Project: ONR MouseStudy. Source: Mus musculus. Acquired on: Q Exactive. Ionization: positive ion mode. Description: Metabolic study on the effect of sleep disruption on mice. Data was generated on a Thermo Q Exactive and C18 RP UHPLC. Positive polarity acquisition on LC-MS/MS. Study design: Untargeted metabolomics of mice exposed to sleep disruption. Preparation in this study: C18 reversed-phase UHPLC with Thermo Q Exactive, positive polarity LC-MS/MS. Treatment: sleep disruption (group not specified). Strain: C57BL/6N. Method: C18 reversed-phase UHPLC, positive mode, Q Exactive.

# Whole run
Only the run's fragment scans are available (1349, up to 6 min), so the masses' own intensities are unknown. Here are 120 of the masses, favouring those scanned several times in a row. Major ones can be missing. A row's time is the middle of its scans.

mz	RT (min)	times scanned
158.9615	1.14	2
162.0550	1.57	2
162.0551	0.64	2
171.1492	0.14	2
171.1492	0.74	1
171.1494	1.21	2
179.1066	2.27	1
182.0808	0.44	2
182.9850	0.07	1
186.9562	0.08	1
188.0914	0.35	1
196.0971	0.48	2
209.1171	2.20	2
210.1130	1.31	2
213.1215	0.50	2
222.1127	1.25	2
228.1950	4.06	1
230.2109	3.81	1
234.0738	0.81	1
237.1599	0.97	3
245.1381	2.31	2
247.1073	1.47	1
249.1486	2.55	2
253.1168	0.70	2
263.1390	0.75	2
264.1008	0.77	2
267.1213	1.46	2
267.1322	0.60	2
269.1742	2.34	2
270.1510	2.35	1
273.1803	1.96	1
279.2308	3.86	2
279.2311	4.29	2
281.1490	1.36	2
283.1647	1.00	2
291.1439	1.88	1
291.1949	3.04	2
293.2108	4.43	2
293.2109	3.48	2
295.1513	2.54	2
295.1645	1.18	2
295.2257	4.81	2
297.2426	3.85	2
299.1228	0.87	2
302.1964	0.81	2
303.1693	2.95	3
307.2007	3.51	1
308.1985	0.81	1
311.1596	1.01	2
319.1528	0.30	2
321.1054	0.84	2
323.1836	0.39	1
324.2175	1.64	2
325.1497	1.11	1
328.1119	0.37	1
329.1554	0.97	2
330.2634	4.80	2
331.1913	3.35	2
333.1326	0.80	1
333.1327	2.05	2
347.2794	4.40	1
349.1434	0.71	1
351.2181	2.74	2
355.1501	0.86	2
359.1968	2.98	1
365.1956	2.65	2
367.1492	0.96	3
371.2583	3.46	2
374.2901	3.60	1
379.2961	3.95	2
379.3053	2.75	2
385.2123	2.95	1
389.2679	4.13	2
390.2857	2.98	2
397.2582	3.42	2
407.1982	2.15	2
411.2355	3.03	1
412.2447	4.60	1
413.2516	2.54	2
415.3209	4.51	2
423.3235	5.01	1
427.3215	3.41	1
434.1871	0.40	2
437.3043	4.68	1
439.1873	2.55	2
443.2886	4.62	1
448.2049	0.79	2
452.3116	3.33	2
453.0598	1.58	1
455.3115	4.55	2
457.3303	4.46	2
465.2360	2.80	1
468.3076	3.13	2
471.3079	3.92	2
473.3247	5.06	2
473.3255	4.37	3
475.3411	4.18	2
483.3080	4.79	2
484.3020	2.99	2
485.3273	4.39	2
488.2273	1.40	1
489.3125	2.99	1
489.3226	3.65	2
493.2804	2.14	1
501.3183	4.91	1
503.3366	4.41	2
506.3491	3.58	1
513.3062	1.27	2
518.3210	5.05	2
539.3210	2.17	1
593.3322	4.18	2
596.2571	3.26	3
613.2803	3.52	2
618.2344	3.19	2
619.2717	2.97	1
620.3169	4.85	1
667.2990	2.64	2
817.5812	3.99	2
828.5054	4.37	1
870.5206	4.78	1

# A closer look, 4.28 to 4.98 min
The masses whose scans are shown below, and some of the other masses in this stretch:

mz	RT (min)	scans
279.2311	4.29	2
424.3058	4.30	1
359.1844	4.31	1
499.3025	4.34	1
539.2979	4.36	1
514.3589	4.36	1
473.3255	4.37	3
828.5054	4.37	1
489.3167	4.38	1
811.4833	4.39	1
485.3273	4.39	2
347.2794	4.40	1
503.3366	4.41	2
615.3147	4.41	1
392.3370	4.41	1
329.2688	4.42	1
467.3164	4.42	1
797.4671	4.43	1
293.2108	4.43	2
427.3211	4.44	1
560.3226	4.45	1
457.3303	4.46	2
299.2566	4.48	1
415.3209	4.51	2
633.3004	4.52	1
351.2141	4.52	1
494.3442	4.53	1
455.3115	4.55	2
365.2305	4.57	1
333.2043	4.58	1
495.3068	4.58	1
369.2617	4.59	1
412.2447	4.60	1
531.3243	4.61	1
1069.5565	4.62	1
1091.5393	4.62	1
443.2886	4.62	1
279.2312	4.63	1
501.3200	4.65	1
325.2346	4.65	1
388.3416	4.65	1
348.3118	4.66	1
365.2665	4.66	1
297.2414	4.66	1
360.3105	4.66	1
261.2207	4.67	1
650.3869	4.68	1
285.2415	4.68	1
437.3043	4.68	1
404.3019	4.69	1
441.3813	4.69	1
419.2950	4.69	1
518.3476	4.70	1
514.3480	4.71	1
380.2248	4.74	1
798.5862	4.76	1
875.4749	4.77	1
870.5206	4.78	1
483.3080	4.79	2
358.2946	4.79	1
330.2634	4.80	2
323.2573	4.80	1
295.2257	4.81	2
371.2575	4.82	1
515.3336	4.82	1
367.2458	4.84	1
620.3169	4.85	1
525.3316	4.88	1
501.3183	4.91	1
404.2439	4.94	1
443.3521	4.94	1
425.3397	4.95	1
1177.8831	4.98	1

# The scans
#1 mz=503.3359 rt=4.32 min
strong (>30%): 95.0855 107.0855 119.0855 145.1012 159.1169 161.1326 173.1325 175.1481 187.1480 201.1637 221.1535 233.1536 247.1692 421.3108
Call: Level 3: C30H46O6 | [M+H]+ | ilexgeninA or isomer | CC1CCC2(C(=O)O)CCC3(C)C(=CCC4C5(C)CCC(O)C(C)(C(=O)O)C5CCC43C)C2C1(C)O.
Assigned peaks:
- 421.3108 C29H41O2+
- 247.1692 C16H23O2+
- 221.1535 C14H21O2+
- 201.1637 C15H21+
- 187.1480 C14H19+
- 175.1481 C13H19+
- 173.1325 C13H17+
- 161.1326 C12H17+
- 159.1169 C12H15+
- 145.1012 C11H13+
- 119.0855 C9H11+
- 107.0855 C8H11+
- 95.0855 C7H11+

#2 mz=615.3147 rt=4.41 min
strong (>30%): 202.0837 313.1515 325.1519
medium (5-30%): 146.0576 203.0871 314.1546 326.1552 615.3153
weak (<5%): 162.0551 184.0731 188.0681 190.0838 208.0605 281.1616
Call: Likely Urobilinogen, CCC1=C(C)C(Cc2[nH]c(Cc3[nH]c(CC4NC(=O)C(C)=C4CC)c(C)c3CCC(=O)O)c(CCC(=O)O)c2C)NC1=O (C33H44N4O6, [M+Na]+). Class: Tetrapyrroles and derivatives.
Assigned peaks:
- 615.3153 C33H44N4NaO6+ precursor
- 146.0576 C7H9NNaO+
Ranked candidates for C33H44N4O6 [M+Na]+:
- Urobilinogen, CCC1=C(C)C(Cc2[nH]c(Cc3[nH]c(CC4NC(=O)C(C)=C4CC)c(C)c3CCC(=O)O)c(CCC(=O)O)c2C)NC1=O, p=0.73
- CCC1=C(C)C(Cc2[nH]c(Cc3[nH]c(CC4NC(=O)C(CC)=C4C)c(C)c3CCC(=O)O)c(CCC(=O)O)c2C)NC1=O, p=0.08
- none of these, p=0.19

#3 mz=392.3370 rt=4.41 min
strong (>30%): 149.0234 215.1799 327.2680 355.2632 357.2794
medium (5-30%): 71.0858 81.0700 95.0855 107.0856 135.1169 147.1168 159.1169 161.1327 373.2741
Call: By mass alone: 161.1327 C12H17+, 159.1169 C12H15+, 147.1168 C11H15+, 135.1169 C10H15+, 107.0856 C8H11+, 95.0855 C7H11+, 81.0700 C6H9+, 71.0858 C5H11+.

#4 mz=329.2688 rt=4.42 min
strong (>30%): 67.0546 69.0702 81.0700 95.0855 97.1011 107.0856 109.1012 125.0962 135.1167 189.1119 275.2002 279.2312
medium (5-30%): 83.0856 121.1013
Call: C19H37O4+; most likely C19H36O4 as [M+H]+. No structure assigned.
Assigned peaks:
- 279.2312 C18H31O2+
- 189.1119 C9H17O4+ (C10H20 lost)
- 135.1167 C10H15+
- 125.0962 C8H13O+
- 109.1012 C8H13+
- 107.0856 C8H11+
- 97.1011 C7H13+
- 95.0855 C7H11+
- 83.0856 C6H11+
- 81.0700 C6H9+
- 69.0702 C5H9+
- 67.0546 C5H7+

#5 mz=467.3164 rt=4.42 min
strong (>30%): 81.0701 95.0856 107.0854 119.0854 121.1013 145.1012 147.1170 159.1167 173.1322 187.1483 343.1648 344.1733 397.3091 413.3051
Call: Comes out with scan 1, and together they fit one molecule, C30H46O6, as [M+H]+ there and [M+H-2H2O]+ here. The ion is then C30H43O4+.
Assigned peaks:
- 413.3051 C27H41O3+ (C3H2O lost)
- 397.3091 C27H41O2+ (C3H2O2 lost)
- 187.1483 C14H19+
- 173.1322 C13H17+
- 159.1167 C12H15+
- 147.1170 C11H15+
- 145.1012 C11H13+
- 119.0854 C9H11+
- 107.0854 C8H11+
- 95.0856 C7H11+
- 81.0701 C6H9+

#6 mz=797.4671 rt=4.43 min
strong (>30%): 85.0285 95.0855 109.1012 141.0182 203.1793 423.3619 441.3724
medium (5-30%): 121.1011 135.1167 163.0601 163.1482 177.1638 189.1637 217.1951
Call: Tentatively Soyasaponin III, CC1(C)CC(O)C2(C)CCC3(C)C(=CCC4C5(C)CCC(OC6OC(C(=O)O)C(O)C(O)C6OC6OC(CO)C(O)C(O)C6O)C(C)(CO)C5CCC43C)C2C1 or a related isomer (C42H68O14, [M+H]+).
Assigned peaks:
- 441.3724 C30H49O2+
- 423.3619 C30H47O+
- 217.1951 C16H25+
- 203.1793 C15H23+
- 189.1637 C14H21+
- 177.1638 C13H21+
- 163.1482 C12H19+
- 163.0601 C6H11O5+
- 141.0182 C6H5O4+
- 135.1167 C10H15+
- 109.1012 C8H13+
- 95.0855 C7H11+
- 85.0285 C4H5O2+
Ranked candidates for C42H68O14 [M+H]+:
- Soyasaponin III, CC1(C)CC(O)C2(C)CCC3(C)C(=CCC4C5(C)CCC(OC6OC(C(=O)O)C(O)C(O)C6OC6OC(CO)C(O)C(O)C6O)C(C)(CO)C5CCC43C)C2C1, p=0.29
- none of these, p=0.71

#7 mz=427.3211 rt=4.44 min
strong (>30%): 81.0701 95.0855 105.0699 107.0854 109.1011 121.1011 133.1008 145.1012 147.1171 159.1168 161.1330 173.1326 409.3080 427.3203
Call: By mass alone: 173.1326 C13H17+, 161.1330 C12H17+, 159.1168 C12H15+, 147.1171 C11H15+, 145.1012 C11H13+, 109.1011 C8H13+, 107.0854 C8H11+, 105.0699 C8H9+, 95.0855 C7H11+, 81.0701 C6H9+.

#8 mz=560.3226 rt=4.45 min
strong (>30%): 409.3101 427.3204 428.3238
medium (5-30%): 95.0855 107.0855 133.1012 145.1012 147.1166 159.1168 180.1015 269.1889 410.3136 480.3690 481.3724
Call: Ion formula probably C28H50NO8S+.

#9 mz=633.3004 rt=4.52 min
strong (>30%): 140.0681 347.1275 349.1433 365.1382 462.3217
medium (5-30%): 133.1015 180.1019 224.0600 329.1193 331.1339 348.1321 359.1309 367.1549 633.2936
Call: Unknown.

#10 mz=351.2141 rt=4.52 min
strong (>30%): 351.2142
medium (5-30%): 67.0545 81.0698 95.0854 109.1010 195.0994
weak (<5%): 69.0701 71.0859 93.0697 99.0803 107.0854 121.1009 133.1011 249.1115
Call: C18H32NaO5+; most likely C18H32O5 as [M+Na]+. No structure assigned. Class: Fatty Acyls.
Assigned peaks:
- 351.2142 C18H32NaO5+ precursor
- 249.1115 C12H18NaO4+ (C6H14O lost)
- 195.0994 C9H16NaO3+ (C9H16O2 lost)
- 109.1010 C8H13+
- 107.0854 C8H11+
- 99.0803 C6H11O+
- 95.0854 C7H11+
- 93.0697 C7H9+
- 81.0698 C6H9+
- 71.0859 C5H11+
- 69.0701 C5H9+
- 67.0545 C5H7+

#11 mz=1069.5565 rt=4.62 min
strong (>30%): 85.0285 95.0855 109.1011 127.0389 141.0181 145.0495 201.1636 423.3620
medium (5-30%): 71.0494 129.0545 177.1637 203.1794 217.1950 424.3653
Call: [M+H]+ of C54H84O21; probably Soyasaponin bg, CC1=C(O)C(=O)CC(OC2CC(C)(C)CC3C4=CCC5C6(C)CCC(OC7OC(C(=O)O)C(O)C(O)C7OC7OC(CO)C(O)C(O)C7OC7OC(C)C(O)C(O)C7O)C(C)(CO)C6CCC5(C)C4(C)CCC23C)O1 or a near isomer.
Assigned peaks:
- 423.3620 C30H47O+
- 217.1950 C16H25+
- 203.1794 C15H23+
- 201.1636 C15H21+
- 177.1637 C13H21+
- 145.0495 C6H9O4+
- 141.0181 C6H5O4+
- 129.0545 C6H9O3+
- 127.0389 C6H7O3+
- 109.1011 C8H13+
- 95.0855 C7H11+
- 85.0285 C4H5O2+
- 71.0494 C4H7O+
Ranked candidates:
- Soyasaponin bg, CC1=C(O)C(=O)CC(OC2CC(C)(C)CC3C4=CCC5C6(C)CCC(OC7OC(C(=O)O)C(O)C(O)C7OC7OC(CO)C(O)C(O)C7OC7OC(C)C(O)C(O)C7O)C(C)(CO)C6CCC5(C)C4(C)CCC23C)O1 as [M+H]+, p=0.21
- Primulic acid, CC1OC(OC2C(OC3CCC4(C)C(CCC5(C)C4CC=C4C6CC(C)(C)CCC6(CO)C(O)CC45C)C3(C)C)OC(C(=O)O)C(OC3OC(COC4OC(CO)C(O)C(O)C4O)C(O)C(O)C3O)C2O)C(O)C(O)C1O as [M+H-2H2O]+, p=0.03
- none of these, p=0.76

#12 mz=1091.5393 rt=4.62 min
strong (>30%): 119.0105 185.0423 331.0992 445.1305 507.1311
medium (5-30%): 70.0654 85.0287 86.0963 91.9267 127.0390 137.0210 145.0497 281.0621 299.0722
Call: Appears at about the same time as scan 11, and the two masses fit one molecule, C54H84O21, as [M+H]+ there and [M+Na]+ here. Going by this scan only: By mass alone: 86.0963 C5H12N+, 85.0287 C4H5O2+, 70.0654 C4H8N+.

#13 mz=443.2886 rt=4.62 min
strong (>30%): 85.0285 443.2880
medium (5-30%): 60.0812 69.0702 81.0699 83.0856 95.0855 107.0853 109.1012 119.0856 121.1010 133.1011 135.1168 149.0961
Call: By mass alone: 135.1168 C10H15+, 119.0856 C9H11+, 109.1012 C8H13+, 107.0853 C8H11+, 95.0855 C7H11+, 85.0285 C4H5O2+, 83.0856 C6H11+, 81.0699 C6H9+, 69.0702 C5H9+, 60.0812 C3H10N+. Often a marker: 85.0285 (the acylcarnitine marker); isomers are possible. Candidate ion formulas, none certain: C26H39N2O4+, score 0.18.

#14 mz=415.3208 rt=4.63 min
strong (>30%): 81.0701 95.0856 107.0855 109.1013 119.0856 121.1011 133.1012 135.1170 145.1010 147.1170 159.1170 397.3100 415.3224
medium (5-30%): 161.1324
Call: [M+H-2H2O]+ of C27H46O5; probably trihydroxycholestanoic acid, CC(CCCC(C)C1CCC2C3C(O)CC4CC(O)CCC4(C)C3CC(O)C12C)C(=O)O or a near isomer. Class: Steroids and steroid derivatives.
Assigned peaks:
- 415.3224 C27H43O3+ precursor
- 397.3100 C27H41O2+ (H2O lost)
- 161.1324 C12H17+
- 159.1170 C12H15+
- 147.1170 C11H15+
- 145.1010 C11H13+
- 135.1170 C10H15+
- 119.0856 C9H11+
- 109.1013 C8H13+
- 107.0855 C8H11+
- 95.0856 C7H11+
- 81.0701 C6H9+
Ranked candidates for C27H46O5 [M+H-2H2O]+:
- trihydroxycholestanoic acid, CC(CCCC(C)C1CCC2C3C(O)CC4CC(O)CCC4(C)C3CC(O)C12C)C(=O)O, p=0.20
- CC(CCCC(C)C1CC(O)C2C3C(O)CC4CC(O)CCC4(C)C3CCC12C)C(=O)O, p=0.06
- CCC1C(O)C2C(CC(O)C3(C)C(C(C)CC(C)C(=O)O)CCC23)C2(C)CCC(O)CC12, p=0.04
- none of these, p=0.70

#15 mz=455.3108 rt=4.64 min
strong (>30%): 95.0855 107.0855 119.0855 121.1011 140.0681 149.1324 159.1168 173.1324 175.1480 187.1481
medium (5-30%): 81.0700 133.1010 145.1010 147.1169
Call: Ion formula probably C29H43O4+. A better scan would help confirm this.
Assigned peaks:
- 187.1481 C14H19+
- 175.1480 C13H19+
- 173.1324 C13H17+
- 159.1168 C12H15+
- 149.1324 C11H17+
- 147.1169 C11H15+
- 145.1010 C11H13+
- 119.0855 C9H11+
- 107.0855 C8H11+
- 95.0855 C7H11+
- 81.0700 C6H9+

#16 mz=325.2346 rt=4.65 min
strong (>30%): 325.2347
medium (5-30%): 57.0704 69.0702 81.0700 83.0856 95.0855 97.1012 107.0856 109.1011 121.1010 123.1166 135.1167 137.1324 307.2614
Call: Ion formula probably C17H34NaO4+.
Assigned peaks:
- 325.2347 C17H34NaO4+ precursor
- 137.1324 C10H17+
- 135.1167 C10H15+
- 123.1166 C9H15+
- 109.1011 C8H13+
- 107.0856 C8H11+
- 97.1012 C7H13+
- 95.0855 C7H11+
- 83.0856 C6H11+
- 81.0700 C6H9+
- 69.0702 C5H9+
- 57.0704 C4H9+

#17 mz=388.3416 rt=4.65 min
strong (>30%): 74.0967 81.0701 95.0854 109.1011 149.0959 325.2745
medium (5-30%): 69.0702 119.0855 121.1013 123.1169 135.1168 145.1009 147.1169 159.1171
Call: Ion formula probably C22H46NO4+.
Assigned peaks:
- 325.2745 C20H37O3+
- 159.1171 C12H15+
- 149.0959 C10H13O+
- 147.1169 C11H15+
- 145.1009 C11H13+
- 135.1168 C10H15+
- 123.1169 C9H15+
- 119.0855 C9H11+
- 109.1011 C8H13+
- 95.0854 C7H11+
- 81.0701 C6H9+
- 69.0702 C5H9+

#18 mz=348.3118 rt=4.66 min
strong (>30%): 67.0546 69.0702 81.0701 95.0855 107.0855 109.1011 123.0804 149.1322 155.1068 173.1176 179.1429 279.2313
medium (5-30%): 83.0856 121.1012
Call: Ion formula probably C19H42NO4+.
Assigned peaks:
- 179.1429 C12H19O+
- 173.1176 C9H17O3+
- 155.1068 C9H15O2+
- 149.1322 C11H17+
- 123.0804 C8H11O+
- 109.1011 C8H13+
- 107.0855 C8H11+
- 95.0855 C7H11+
- 83.0856 C6H11+
- 81.0701 C6H9+
- 69.0702 C5H9+
- 67.0546 C5H7+

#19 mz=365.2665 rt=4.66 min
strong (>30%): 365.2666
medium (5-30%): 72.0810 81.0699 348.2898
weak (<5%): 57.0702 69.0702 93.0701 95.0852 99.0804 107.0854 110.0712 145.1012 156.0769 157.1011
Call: Ion formula probably C20H38NaO4+. Another ion of the same compound would help confirm this.
Assigned peaks:
- 365.2666 C20H38NaO4+ precursor
- 157.1011 C12H13+
- 145.1012 C11H13+
- 107.0854 C8H11+
- 99.0804 C6H11O+
- 95.0852 C7H11+
- 93.0701 C7H9+
- 81.0699 C6H9+
- 69.0702 C5H9+
- 57.0702 C4H9+

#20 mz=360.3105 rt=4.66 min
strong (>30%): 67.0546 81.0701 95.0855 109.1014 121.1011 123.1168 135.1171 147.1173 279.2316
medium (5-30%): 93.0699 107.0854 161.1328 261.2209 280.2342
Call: C20H42NO4+; most likely C20H38O4 as [M+NH4]+. No structure assigned.
Assigned peaks:
- 279.2316 C18H31O2+
- 261.2209 C18H29O+
- 161.1328 C12H17+
- 147.1173 C11H15+
- 135.1171 C10H15+
- 123.1168 C9H15+
- 109.1014 C8H13+
- 107.0854 C8H11+
- 95.0855 C7H11+
- 93.0699 C7H9+
- 81.0701 C6H9+
- 67.0546 C5H7+

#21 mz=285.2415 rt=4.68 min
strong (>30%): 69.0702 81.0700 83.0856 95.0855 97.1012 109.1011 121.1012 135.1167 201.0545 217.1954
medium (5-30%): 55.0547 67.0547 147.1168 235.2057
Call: The ion is C17H33O3+. Class: Fatty Acyls.
Assigned peaks:
- 235.2057 C16H27O+
- 217.1954 C16H25+
- 147.1168 C11H15+
- 135.1167 C10H15+
- 109.1011 C8H13+ (C9H20O3 lost)
- 97.1012 C7H13+ (C10H20O3 lost)
- 95.0855 C7H11+ (C10H22O3 lost)
- 83.0856 C6H11+
- 81.0700 C6H9+
- 69.0702 C5H9+
- 67.0547 C5H7+
- 55.0547 C4H7+

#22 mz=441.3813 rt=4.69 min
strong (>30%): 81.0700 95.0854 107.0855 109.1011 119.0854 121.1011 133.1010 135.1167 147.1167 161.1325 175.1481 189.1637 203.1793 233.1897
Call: By mass alone: 161.1325 C12H17+, 147.1167 C11H15+, 135.1167 C10H15+, 119.0854 C9H11+, 109.1011 C8H13+, 107.0855 C8H11+, 95.0854 C7H11+, 81.0700 C6H9+. Candidate ion formulas, none certain: C29H49N2O+, score 0.34.

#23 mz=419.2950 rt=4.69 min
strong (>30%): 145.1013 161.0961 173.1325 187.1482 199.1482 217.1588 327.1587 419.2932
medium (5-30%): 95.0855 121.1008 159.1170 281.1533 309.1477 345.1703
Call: Ion formula probably C29H39O2+. Possibly formed in the source.
Assigned peaks:
- 419.2932 C29H39O2+ precursor
- 281.1533 C19H21O2+ (C10H18 lost)
- 217.1588 C15H21O+
- 199.1482 C15H19+
- 187.1482 C14H19+
- 173.1325 C13H17+
- 161.0961 C11H13O+
- 159.1170 C12H15+
- 145.1013 C11H13+
- 95.0855 C7H11+

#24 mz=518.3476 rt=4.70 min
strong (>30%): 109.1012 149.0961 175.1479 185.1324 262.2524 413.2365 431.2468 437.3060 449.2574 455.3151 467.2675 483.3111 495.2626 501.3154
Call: The ion is C30H48NO6+.
Assigned peaks:
- 483.3111 C30H43O5+ (H2O + NH3 lost)
- 455.3151 C29H43O4+ (CH5NO2 lost)
- 437.3060 C29H41O3+
- 262.2524 C18H32N+
- 185.1324 C14H17+
- 175.1479 C13H19+
- 149.0961 C10H13O+
- 109.1012 C8H13+

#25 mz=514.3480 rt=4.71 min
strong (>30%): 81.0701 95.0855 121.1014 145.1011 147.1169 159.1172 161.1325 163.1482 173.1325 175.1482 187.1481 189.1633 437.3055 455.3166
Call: Ion formula probably C31H48NO5+. A better scan would help confirm this.
Assigned peaks:
- 455.3166 C29H43O4+ (C2H5NO lost)
- 437.3055 C29H41O3+ (C2H7NO2 lost)
- 189.1633 C14H21+
- 187.1481 C14H19+
- 175.1482 C13H19+
- 173.1325 C13H17+
- 163.1482 C12H19+
- 161.1325 C12H17+
- 159.1172 C12H15+
- 147.1169 C11H15+
- 145.1011 C11H13+
- 95.0855 C7H11+
- 81.0701 C6H9+

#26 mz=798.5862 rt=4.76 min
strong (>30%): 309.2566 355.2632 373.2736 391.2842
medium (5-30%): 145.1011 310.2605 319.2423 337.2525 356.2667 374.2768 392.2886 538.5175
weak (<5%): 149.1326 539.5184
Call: [2M+NH4]+ of C24H38O4; probably 12-Ketolithocholic acid, CC(CCC(=O)O)C1CCC2C3CCC4CC(O)CCC4(C)C3CC(=O)C12C or a near isomer. Class: Steroids and steroid derivatives. Another ion of the same compound would help confirm this.
Assigned peaks:
- 539.5184 C38H67O+
- 538.5175 C34H68NO3+
- 391.2842 C24H39O4+
- 373.2736 C24H37O3+
- 355.2632 C24H35O2+
- 337.2525 C24H33O+
- 319.2423 C24H31+
- 309.2566 C23H33+
- 149.1326 C11H17+
- 145.1011 C11H13+

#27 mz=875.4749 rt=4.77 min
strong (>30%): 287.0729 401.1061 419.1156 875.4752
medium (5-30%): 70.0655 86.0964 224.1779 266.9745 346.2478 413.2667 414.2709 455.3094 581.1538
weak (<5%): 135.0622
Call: By mass alone: 86.0964 C5H12N+, 70.0655 C4H8N+. Often a marker: 86.0964 (leucine or isoleucine immonium); isomers are possible.

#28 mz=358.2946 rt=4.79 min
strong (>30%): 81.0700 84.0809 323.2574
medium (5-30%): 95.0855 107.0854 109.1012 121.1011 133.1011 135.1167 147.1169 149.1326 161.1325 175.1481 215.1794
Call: Ion formula probably C20H40NO4+. A better scan would help confirm this.
Assigned peaks:
- 323.2574 C20H35O3+ (H2O + NH3 lost)
- 175.1481 C13H19+
- 161.1325 C12H17+
- 149.1326 C11H17+
- 147.1169 C11H15+
- 135.1167 C10H15+
- 109.1012 C8H13+
- 107.0854 C8H11+
- 95.0855 C7H11+
- 81.0700 C6H9+

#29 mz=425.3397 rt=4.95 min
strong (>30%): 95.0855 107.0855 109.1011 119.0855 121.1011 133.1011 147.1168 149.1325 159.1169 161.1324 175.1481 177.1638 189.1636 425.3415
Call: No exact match. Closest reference: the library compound, CC(=CCCC(C)C1CCC2(C)C3=CCC4C(C)(C)C(=O)CCC4(C)C3CCC12C)C(=O)O ([M+H]+ 455.3520), shifted by -30.0106 (-CH2O). Formula C29H44O2, [M+H]+. Treat the relationship as a lead only.
Assigned peaks:
- 425.3415 C29H45O2+ precursor
- 189.1636 C14H21+
- 177.1638 C13H21+
- 175.1481 C13H19+
- 161.1324 C12H17+
- 159.1169 C12H15+
- 149.1325 C11H17+
- 147.1168 C11H15+
- 119.0855 C9H11+
- 109.1011 C8H13+
- 107.0855 C8H11+
- 95.0855 C7H11+

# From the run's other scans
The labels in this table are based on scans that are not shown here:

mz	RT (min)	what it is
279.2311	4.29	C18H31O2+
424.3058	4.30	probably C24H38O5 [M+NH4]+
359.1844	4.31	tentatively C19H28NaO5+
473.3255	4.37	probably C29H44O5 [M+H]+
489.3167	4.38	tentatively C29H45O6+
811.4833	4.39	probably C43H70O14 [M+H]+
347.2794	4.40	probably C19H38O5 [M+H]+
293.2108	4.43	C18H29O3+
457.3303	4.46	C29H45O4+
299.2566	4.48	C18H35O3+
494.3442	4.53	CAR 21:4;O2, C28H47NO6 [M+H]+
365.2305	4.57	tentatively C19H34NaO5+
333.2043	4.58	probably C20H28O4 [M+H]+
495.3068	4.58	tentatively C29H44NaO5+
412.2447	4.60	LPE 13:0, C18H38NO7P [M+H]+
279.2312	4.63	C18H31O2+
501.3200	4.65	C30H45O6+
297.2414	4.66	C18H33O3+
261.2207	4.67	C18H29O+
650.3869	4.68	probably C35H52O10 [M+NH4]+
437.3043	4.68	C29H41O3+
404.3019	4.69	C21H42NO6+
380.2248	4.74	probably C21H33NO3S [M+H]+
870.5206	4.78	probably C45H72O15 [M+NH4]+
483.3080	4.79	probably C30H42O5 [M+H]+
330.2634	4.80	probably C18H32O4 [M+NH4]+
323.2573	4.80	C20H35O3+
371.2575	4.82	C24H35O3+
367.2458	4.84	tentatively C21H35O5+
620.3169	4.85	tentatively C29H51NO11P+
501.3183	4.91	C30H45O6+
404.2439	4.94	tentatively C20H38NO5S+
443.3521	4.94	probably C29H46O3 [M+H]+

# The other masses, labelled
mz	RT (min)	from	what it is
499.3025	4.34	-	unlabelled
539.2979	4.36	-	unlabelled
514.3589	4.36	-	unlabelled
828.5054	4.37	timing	probably [M+NH4]+ of the molecule that gives 811.4833 (C43H70O14)
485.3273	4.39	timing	probably [M+H-H2O]+ of the molecule that gives 503.3366 (tentatively ilexgeninA or an isomer)
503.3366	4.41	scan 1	tentatively ilexgeninA or an isomer, C30H46O6 [M+H]+
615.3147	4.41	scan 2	likely Urobilinogen, C33H44N4O6 [M+Na]+
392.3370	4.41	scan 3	unlabelled
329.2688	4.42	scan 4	probably C19H36O4 [M+H]+
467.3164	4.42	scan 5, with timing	probably [M+H-2H2O]+ of the molecule that gives 503.3366 (tentatively ilexgeninA or an isomer)
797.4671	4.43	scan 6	tentatively Soyasaponin III or an isomer, C42H68O14 [M+H]+
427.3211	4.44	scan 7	unlabelled
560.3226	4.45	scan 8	tentatively C28H50NO8S+
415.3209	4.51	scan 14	likely trihydroxycholestanoic acid or an isomer, C27H46O5 [M+H-2H2O]+
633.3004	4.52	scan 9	unlabelled
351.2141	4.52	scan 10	probably C18H32O5 [M+Na]+
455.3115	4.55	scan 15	tentatively C29H43O4+
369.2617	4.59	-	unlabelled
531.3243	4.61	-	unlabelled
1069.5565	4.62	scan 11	likely Soyasaponin bg or an isomer, C54H84O21 [M+H]+
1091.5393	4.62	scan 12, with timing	probably [M+Na]+ of the molecule that gives 1069.5565 (likely Soyasaponin bg or an isomer)
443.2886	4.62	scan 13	unlabelled
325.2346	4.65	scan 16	tentatively C17H34NaO4+
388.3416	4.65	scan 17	tentatively C22H46NO4+
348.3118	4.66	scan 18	tentatively C19H42NO4+
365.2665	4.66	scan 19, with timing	probably [M+Na]+ of the molecule that gives 360.3105 (C20H38O4)
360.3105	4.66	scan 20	probably C20H38O4 [M+NH4]+
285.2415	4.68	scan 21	C17H33O3+
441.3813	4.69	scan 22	unlabelled
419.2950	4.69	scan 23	tentatively C29H39O2+
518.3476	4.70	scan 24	C30H48NO6+
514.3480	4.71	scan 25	tentatively C31H48NO5+
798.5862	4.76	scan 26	likely 12-Ketolithocholic acid or an isomer, C24H38O4 [2M+NH4]+
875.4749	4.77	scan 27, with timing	probably [M+Na]+ of the molecule that gives 870.5206 (C45H72O15)
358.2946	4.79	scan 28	tentatively C20H40NO4+
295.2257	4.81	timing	probably [M+H-H2O]+ of the molecule that gives 330.2634 (C18H32O4)
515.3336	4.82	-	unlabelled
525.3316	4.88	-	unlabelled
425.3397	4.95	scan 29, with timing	probably [M+H-H2O]+ of the molecule that gives 443.3521 (C29H46O3)
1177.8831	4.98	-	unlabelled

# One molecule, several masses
- At 4.39 min, 2 masses probably come from one molecule, C43H70O14: 811.4833 [M+H]+ and 828.5054 [M+NH4]+.
- At 4.41 min, 3 masses probably come from one molecule, tentatively ilexgeninA or an isomer (C30H46O6): 503.3366 [M+H]+, 485.3273 [M+H-H2O]+ and 467.3164 [M+H-2H2O]+.
- At 4.62 min, 2 masses probably come from one molecule, likely Soyasaponin bg or an isomer (C54H84O21): 1069.5565 [M+H]+ and 1091.5393 [M+Na]+.
- At 4.66 min, 2 masses probably come from one molecule, C20H38O4: 360.3105 [M+NH4]+ and 365.2665 [M+Na]+.
- At 4.78 min, 2 masses probably come from one molecule, C45H72O15: 870.5206 [M+NH4]+ and 875.4749 [M+Na]+.
- At 4.80 min, 2 masses probably come from one molecule, C18H32O4: 330.2634 [M+NH4]+ and 295.2257 [M+H-H2O]+.
- At 4.94 min, 2 masses probably come from one molecule, C29H46O3: 443.3521 [M+H]+ and 425.3397 [M+H-H2O]+.